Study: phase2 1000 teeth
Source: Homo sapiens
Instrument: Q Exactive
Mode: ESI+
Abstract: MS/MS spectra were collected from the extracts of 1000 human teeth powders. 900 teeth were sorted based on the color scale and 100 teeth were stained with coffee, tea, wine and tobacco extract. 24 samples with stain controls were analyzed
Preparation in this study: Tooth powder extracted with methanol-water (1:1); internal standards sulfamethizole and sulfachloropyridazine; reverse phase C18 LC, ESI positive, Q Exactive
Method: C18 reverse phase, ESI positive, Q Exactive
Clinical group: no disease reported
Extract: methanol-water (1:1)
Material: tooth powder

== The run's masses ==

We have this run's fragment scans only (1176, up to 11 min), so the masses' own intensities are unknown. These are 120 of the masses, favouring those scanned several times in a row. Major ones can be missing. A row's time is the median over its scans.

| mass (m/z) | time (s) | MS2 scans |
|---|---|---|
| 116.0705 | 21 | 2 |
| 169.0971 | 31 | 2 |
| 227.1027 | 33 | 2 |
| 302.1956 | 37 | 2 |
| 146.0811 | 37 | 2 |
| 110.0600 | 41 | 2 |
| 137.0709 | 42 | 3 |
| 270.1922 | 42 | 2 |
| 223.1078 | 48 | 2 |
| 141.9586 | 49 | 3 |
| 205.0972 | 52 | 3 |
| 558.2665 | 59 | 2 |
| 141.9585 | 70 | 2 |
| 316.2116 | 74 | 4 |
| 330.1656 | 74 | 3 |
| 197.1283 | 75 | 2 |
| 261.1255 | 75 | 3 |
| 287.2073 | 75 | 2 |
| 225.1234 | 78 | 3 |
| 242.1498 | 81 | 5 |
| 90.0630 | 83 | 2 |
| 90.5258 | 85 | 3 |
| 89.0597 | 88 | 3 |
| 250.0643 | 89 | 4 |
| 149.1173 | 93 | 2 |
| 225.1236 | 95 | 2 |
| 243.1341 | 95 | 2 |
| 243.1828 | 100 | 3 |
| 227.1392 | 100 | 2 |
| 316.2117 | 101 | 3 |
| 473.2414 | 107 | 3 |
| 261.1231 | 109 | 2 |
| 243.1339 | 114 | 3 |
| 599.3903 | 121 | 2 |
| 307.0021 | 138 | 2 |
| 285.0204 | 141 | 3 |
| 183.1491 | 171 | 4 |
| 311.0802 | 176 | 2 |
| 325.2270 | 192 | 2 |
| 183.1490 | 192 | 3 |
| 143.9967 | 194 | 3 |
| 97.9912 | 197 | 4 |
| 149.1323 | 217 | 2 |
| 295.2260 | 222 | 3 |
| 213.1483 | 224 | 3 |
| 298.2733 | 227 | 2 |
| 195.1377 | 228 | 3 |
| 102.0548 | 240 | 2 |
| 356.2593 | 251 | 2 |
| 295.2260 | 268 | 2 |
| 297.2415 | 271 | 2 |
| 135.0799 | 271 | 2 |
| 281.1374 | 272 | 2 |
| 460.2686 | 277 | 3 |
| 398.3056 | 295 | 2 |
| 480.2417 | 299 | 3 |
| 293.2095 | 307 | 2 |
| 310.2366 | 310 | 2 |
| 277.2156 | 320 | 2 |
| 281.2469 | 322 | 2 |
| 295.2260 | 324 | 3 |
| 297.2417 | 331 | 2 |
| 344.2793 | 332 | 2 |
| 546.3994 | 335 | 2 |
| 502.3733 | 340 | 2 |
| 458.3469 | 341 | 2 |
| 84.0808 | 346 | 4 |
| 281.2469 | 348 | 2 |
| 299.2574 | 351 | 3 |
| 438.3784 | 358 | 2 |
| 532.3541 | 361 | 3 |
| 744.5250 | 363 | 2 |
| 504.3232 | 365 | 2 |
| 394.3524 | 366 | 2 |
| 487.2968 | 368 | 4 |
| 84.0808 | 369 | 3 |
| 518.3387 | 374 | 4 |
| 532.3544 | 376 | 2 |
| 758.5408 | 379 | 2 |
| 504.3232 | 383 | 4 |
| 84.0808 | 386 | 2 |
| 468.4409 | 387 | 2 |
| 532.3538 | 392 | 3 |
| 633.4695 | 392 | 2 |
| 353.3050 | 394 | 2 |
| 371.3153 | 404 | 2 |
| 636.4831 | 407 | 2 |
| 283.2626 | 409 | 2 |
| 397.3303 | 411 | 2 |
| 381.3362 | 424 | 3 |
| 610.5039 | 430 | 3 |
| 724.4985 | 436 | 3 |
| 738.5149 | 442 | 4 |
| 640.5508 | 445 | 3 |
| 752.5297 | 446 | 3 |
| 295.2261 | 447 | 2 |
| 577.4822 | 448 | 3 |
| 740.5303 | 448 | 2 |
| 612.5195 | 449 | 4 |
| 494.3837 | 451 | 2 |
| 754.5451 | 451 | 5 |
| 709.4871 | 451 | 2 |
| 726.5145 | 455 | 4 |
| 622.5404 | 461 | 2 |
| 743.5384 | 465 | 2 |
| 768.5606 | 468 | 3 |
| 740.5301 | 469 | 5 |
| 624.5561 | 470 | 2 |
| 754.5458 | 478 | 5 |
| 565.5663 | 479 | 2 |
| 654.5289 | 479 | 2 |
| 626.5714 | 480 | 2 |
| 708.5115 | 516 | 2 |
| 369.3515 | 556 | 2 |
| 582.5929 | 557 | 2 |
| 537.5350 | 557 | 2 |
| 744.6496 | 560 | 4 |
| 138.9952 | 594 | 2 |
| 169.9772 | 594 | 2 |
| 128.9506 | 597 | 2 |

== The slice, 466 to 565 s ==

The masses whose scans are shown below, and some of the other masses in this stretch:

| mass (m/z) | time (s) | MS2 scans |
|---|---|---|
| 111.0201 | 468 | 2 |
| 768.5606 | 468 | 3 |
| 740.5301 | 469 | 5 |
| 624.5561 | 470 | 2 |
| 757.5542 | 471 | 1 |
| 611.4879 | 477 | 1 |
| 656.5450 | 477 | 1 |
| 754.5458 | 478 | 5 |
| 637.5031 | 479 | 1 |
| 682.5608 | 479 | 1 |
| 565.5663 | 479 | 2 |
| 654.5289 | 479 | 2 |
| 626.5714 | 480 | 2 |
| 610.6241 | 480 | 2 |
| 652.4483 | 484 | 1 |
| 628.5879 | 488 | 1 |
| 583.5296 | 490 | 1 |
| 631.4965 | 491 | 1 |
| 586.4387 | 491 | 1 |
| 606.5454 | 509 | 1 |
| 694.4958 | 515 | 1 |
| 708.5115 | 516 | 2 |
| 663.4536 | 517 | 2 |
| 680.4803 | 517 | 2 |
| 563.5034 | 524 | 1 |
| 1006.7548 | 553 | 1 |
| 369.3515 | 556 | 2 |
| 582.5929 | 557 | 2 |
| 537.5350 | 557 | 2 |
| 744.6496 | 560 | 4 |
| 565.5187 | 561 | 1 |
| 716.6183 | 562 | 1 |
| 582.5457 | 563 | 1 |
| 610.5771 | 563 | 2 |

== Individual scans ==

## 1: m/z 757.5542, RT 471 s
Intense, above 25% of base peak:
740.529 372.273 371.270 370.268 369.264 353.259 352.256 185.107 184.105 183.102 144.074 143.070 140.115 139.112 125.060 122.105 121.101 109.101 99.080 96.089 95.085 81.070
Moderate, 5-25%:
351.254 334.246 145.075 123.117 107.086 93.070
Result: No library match. No confident formula. Losses from the precursor: NH3 to 740.529. Fragments with one fitting formula: 143.070 C7H11O3+, 139.112 C9H15O+, 125.060 C7H9O2+, 123.117 C9H15+, 121.101 C9H13+, 109.101 C8H13+, 107.086 C8H11+, 99.080 C6H11O+, 95.085 C7H11+, 93.070 C7H9+, 81.070 C6H9+.

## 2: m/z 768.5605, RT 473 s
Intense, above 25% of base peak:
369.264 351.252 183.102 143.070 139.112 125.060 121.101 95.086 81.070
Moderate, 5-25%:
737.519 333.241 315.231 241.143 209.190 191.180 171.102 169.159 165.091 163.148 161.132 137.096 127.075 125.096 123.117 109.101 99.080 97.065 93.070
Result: C43H78NO10+; most likely C43H74O10 as [M+NH4]+. No structure assigned. Estimated probability 0.91. Class: Prenol lipids.
Peaks: 81.070 C6H9+ | 93.070 C7H9+ | 95.086 C7H11+ | 97.065 C6H9O+ | 99.080 C6H11O+ | 109.101 C8H13+ | 121.101 C9H13+ | 123.117 C9H15+ | 125.060 C7H9O2+ | 125.096 C8H13O+ | 127.075 C7H11O2+ | 137.096 C9H13O+ | 139.112 C9H15O+ | 143.070 C7H11O3+ | 161.132 C12H17+ | 163.148 C12H19+ | 165.091 C10H13O2+ | 169.159 C11H21O+ | 171.102 C9H15O3+ | 183.102 C10H15O3+ | 191.180 C14H23+ | 209.190 C14H25O+ | 241.143 C13H21O4+ | 315.231 C21H31O2+ | 333.241 C21H33O3+ | 351.252 C21H35O4+ | 369.264 C21H37O5+ | 737.519 C42H73O10+ loss of CH5N

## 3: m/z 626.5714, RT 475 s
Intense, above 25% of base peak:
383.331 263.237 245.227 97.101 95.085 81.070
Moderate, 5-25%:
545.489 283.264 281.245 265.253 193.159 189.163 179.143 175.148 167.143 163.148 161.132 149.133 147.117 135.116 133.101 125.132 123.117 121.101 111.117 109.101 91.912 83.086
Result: C38H76NO5+; most likely C38H72O5 as [M+NH4]+. No structure assigned. Estimated probability 0.88. Class: Fatty Acyls.
Peaks: 81.070 C6H9+ | 83.086 C6H11+ | 95.085 C7H11+ | 97.101 C7H13+ | 109.101 C8H13+ | 111.117 C8H15+ | 121.101 C9H13+ | 123.117 C9H15+ | 125.132 C9H17+ | 133.101 C10H13+ | 135.116 C10H15+ | 147.117 C11H15+ | 149.133 C11H17+ | 161.132 C12H17+ | 163.148 C12H19+ | 167.143 C11H19O+ | 175.148 C13H19+ | 179.143 C12H19O+ | 189.163 C14H21+ | 193.159 C13H21O+ | 245.227 C18H29+ | 263.237 C18H31O+ | 265.253 C18H33O+ | 283.264 C18H35O2+

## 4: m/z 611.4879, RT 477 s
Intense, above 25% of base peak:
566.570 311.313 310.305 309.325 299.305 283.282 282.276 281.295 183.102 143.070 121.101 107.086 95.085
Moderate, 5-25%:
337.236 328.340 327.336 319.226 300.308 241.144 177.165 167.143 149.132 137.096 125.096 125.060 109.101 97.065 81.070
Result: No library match. No confident formula. Fragments with one fitting formula: 167.143 C11H19O+, 149.132 C11H17+, 143.070 C7H11O3+, 137.096 C9H13O+, 125.096 C8H13O+, 125.060 C7H9O2+, 121.101 C9H13+, 109.101 C8H13+, 107.086 C8H11+, 97.065 C6H9O+, 95.085 C7H11+, 81.070 C6H9+.

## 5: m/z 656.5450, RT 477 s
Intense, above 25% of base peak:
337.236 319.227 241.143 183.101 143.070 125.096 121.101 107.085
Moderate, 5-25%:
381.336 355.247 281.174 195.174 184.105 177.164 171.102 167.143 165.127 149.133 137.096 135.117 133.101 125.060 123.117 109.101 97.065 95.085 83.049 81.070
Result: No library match. Tentative formulas, best first: C38H74NO7+ 0.89. Top candidate: [M+H]+ of C38H73NO7. Assuming C38H74NO7+: fragments: 381.336 C24H45O3+, 355.247 C20H35O5+, 337.236 C20H33O4+, 319.227 C20H31O3+, 281.174 C16H25O4+, 241.143 C13H21O4+, 195.174 C13H23O+, 183.101 C10H15O3+, 177.164 C13H21+, 171.102 C9H15O3+, 167.143 C11H19O+, 165.127 C11H17O+, 149.133 C11H17+, 143.070 C7H11O3+, 137.096 C9H13O+, 135.117 C10H15+, 133.101 C10H13+, 125.096 C8H13O+, 125.060 C7H9O2+, 123.117 C9H15+, 121.101 C9H13+, 109.101 C8H13+, 107.085 C8H11+, 97.065 C6H9O+, 95.085 C7H11+, 83.049 C5H7O+, 81.070 C6H9+.

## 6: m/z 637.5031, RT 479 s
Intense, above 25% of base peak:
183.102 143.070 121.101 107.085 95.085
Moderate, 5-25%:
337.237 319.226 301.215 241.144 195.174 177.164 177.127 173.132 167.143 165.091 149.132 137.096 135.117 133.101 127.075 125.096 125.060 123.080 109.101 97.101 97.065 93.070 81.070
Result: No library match. Tentative formulas, best first: C38H69O7+ 0.85. Top candidate: [M+H]+ of C38H68O7. Assuming C38H69O7+: fragments: 337.237 C20H33O4+, 319.226 C20H31O3+, 301.215 C20H29O2+, 241.144 C13H21O4+, 195.174 C13H23O+, 183.102 C10H15O3+, 177.164 C13H21+, 177.127 C12H17O+, 173.132 C13H17+, 167.143 C11H19O+, 165.091 C10H13O2+, 149.132 C11H17+, 143.070 C7H11O3+, 137.096 C9H13O+, 135.117 C10H15+, 133.101 C10H13+, 127.075 C7H11O2+, 125.096 C8H13O+, 125.060 C7H9O2+, 123.080 C8H11O+, 121.101 C9H13+, 109.101 C8H13+, 107.085 C8H11+, 97.101 C7H13+, 97.065 C6H9O+, 95.085 C7H11+, 93.070 C7H9+, 81.070 C6H9+.

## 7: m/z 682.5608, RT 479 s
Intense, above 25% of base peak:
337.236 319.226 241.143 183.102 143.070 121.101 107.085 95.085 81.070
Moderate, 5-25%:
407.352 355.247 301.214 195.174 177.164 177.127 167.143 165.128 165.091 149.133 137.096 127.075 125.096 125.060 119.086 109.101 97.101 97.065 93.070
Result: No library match. Tentative formulas, best first: C40H76NO7+ 0.88. Top candidate: [M+H]+ of C40H75NO7. Assuming C40H76NO7+: assigned ions: 407.352 C26H47O3+, 355.247 C20H35O5+, 337.236 C20H33O4+, 319.226 C20H31O3+, 241.143 C13H21O4+, 195.174 C13H23O+, 183.102 C10H15O3+, 177.164 C13H21+, 177.127 C12H17O+, 167.143 C11H19O+, 165.128 C11H17O+, 165.091 C10H13O2+, 149.133 C11H17+, 143.070 C7H11O3+, 137.096 C9H13O+, 127.075 C7H11O2+, 125.096 C8H13O+, 125.060 C7H9O2+, 121.101 C9H13+, 119.086 C9H11+, 109.101 C8H13+, 107.085 C8H11+, 97.101 C7H13+, 97.065 C6H9O+, 95.085 C7H11+, 93.070 C7H9+, 81.070 C6H9+.

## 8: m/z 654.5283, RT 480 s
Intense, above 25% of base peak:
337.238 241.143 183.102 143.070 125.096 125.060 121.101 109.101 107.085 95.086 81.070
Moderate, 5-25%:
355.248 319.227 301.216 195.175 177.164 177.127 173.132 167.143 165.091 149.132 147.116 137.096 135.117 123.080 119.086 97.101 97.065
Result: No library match. Tentative formulas, best first: C38H72NO7+ 0.77. Assuming C38H72NO7+: fragment formulas: 355.248 C20H35O5+, 337.238 C20H33O4+, 319.227 C20H31O3+, 301.216 C20H29O2+, 241.143 C13H21O4+, 195.175 C13H23O+, 183.102 C10H15O3+, 177.164 C13H21+, 177.127 C12H17O+, 173.132 C13H17+, 167.143 C11H19O+, 165.091 C10H13O2+, 149.132 C11H17+, 147.116 C11H15+, 143.070 C7H11O3+, 137.096 C9H13O+, 135.117 C10H15+, 125.096 C8H13O+, 125.060 C7H9O2+, 123.080 C8H11O+, 121.101 C9H13+, 119.086 C9H11+, 109.101 C8H13+, 107.085 C8H11+, 97.101 C7H13+, 97.065 C6H9O+, 95.086 C7H11+, 81.070 C6H9+.

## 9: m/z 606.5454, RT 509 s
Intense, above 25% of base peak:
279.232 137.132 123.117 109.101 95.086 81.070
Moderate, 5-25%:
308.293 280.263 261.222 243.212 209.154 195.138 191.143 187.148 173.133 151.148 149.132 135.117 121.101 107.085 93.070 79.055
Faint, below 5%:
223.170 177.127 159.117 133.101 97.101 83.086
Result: Ion formula C38H72NO4+; adduct and structure open. Estimated probability 1.00. Class: Fatty Acyls.
Peaks: 79.055 C6H7+ | 81.070 C6H9+ | 83.086 C6H11+ | 93.070 C7H9+ | 95.086 C7H11+ | 107.085 C8H11+ | 109.101 C8H13+ | 121.101 C9H13+ | 123.117 C9H15+ | 135.117 C10H15+ | 137.132 C10H17+ | 149.132 C11H17+ | 151.148 C11H19+ | 173.133 C13H17+ | 187.148 C14H19+ | 191.143 C13H19O+ | 195.138 C12H19O2+ | 209.154 C13H21O2+ | 223.170 C14H23O2+ | 243.212 C18H27+ | 261.222 C18H29O+ | 279.232 C18H31O2+ | 280.263 C18H34NO+ | 308.293 C20H38NO+

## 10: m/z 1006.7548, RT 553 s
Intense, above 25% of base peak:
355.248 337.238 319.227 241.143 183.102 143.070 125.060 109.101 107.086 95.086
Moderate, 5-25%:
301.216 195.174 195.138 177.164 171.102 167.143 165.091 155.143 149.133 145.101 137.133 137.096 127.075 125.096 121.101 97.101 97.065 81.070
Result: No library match. No confident formula. Fragments with one fitting formula: 171.102 C9H15O3+, 167.143 C11H19O+, 149.133 C11H17+, 145.101 C11H13+, 143.070 C7H11O3+, 137.133 C10H17+, 137.096 C9H13O+, 127.075 C7H11O2+, 125.096 C8H13O+, 125.060 C7H9O2+, 121.101 C9H13+, 109.101 C8H13+, 107.086 C8H11+, 97.101 C7H13+, 97.065 C6H9O+, 95.086 C7H11+, 81.070 C6H9+.

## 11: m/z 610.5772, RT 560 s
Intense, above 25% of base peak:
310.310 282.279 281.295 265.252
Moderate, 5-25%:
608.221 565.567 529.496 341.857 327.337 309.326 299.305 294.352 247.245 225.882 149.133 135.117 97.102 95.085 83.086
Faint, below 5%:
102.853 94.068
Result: Likely the lipid Cer 38:1;O3 (C38H75NO4, [M+H]+). Estimated probability 0.86.
Peaks: 83.086 C6H11+ | 95.085 C7H11+ | 97.102 C7H13+ | 135.117 C10H15+ | 149.133 C11H17+ | 265.252 C18H33O+ | 282.279 C18H36NO+ | 310.310 C20H40NO+ | 529.496 C36H65O2+

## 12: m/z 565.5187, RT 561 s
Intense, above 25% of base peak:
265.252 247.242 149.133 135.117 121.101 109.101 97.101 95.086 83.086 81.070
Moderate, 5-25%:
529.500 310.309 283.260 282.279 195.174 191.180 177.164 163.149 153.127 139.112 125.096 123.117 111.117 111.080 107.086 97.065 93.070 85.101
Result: Ion formula C36H69O4+; adduct and structure open. Estimated probability 1.00. Class: Fatty Acyls.
Peaks: 81.070 C6H9+ | 83.086 C6H11+ | 85.101 C6H13+ | 93.070 C7H9+ | 95.086 C7H11+ | 97.065 C6H9O+ | 97.101 C7H13+ | 107.086 C8H11+ | 109.101 C8H13+ | 111.080 C7H11O+ | 111.117 C8H15+ | 121.101 C9H13+ | 123.117 C9H15+ | 125.096 C8H13O+ | 135.117 C10H15+ | 139.112 C9H15O+ | 149.133 C11H17+ | 153.127 C10H17O+ | 163.149 C12H19+ | 177.164 C13H21+ | 191.180 C14H23+ | 195.174 C13H23O+ | 247.242 C18H31+ | 265.252 C18H33O+ | 529.500 C36H65O2+ loss of 2 H2O

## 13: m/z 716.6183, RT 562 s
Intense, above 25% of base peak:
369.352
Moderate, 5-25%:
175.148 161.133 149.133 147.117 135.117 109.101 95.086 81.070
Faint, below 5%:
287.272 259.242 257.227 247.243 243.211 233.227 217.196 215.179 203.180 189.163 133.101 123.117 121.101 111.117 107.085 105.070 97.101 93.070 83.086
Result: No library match. Tentative formulas, best first: C45H82NO5+ 0.88. Top candidate: [M+NH4]+ of C45H78O5. Assuming C45H82NO5+: assigned product ions: 369.352 C27H45+, 243.211 C18H27+, 215.179 C16H23+, 203.180 C15H23+, 175.148 C13H19+, 161.133 C12H17+, 149.133 C11H17+, 147.117 C11H15+, 135.117 C10H15+, 123.117 C9H15+, 109.101 C8H13+, 95.086 C7H11+, 81.070 C6H9+.

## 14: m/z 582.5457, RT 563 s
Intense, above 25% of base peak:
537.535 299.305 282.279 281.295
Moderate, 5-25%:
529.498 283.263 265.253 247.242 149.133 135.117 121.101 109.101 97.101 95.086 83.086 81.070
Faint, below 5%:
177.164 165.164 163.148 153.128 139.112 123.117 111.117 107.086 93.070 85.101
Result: Ion formula C36H72NO4+; adduct and structure open. Estimated probability 0.92. Class: Fatty Acyls.
Peaks: 81.070 C6H9+ | 83.086 C6H11+ | 95.086 C7H11+ | 97.101 C7H13+ | 109.101 C8H13+ | 121.101 C9H13+ | 135.117 C10H15+ | 149.133 C11H17+ | 247.242 C18H31+ | 265.253 C18H33O+ | 282.279 C18H36NO+ | 283.263 C18H35O2+ | 529.498 C36H65O2+ loss of 2 H2O + NH3

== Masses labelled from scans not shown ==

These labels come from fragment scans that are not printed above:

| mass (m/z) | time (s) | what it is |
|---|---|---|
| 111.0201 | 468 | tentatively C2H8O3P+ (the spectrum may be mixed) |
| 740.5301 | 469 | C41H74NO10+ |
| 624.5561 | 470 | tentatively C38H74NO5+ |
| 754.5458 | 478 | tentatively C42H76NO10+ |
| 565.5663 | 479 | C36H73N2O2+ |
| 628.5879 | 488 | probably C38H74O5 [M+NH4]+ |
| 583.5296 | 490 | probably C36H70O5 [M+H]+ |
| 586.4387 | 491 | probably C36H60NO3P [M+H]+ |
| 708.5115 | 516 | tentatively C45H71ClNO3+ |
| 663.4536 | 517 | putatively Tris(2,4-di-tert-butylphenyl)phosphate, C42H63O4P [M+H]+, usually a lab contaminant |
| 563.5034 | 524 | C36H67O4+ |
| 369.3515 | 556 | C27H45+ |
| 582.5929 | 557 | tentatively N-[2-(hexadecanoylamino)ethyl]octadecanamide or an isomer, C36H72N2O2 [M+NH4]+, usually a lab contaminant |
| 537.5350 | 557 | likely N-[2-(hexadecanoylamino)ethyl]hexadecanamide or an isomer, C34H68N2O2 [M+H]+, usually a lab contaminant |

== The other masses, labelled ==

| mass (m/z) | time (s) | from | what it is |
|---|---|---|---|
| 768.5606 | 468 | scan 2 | probably C43H74O10 [M+NH4]+ |
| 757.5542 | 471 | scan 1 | unknown |
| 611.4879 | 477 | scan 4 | unknown |
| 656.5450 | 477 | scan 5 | unknown |
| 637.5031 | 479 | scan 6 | unknown |
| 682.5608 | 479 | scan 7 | unknown |
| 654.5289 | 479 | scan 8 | unknown |
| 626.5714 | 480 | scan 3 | probably C38H72O5 [M+NH4]+ |
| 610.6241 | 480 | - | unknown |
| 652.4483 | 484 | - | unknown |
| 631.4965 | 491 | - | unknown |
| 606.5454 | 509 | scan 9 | C38H72NO4+ |
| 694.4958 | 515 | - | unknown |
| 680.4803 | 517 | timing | probably [M+NH4]+ of the molecule that gives 663.4536 (putatively Tris(2,4-di-tert-butylphenyl)phosphate), usually a lab contaminant |
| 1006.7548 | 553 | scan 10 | unknown |
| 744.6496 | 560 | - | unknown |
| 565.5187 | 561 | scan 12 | C36H69O4+ |
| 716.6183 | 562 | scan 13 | unknown |
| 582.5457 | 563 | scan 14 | C36H72NO4+ |
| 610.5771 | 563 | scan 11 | likely Cer 38:1;O3, C38H75NO4 [M+H]+ |

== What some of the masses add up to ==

- At 517 s, 2 masses probably come from one molecule, putatively Tris(2,4-di-tert-butylphenyl)phosphate (C42H63O4P), usually a lab contaminant: 663.4536 [M+H]+ and 680.4803 [M+NH4]+.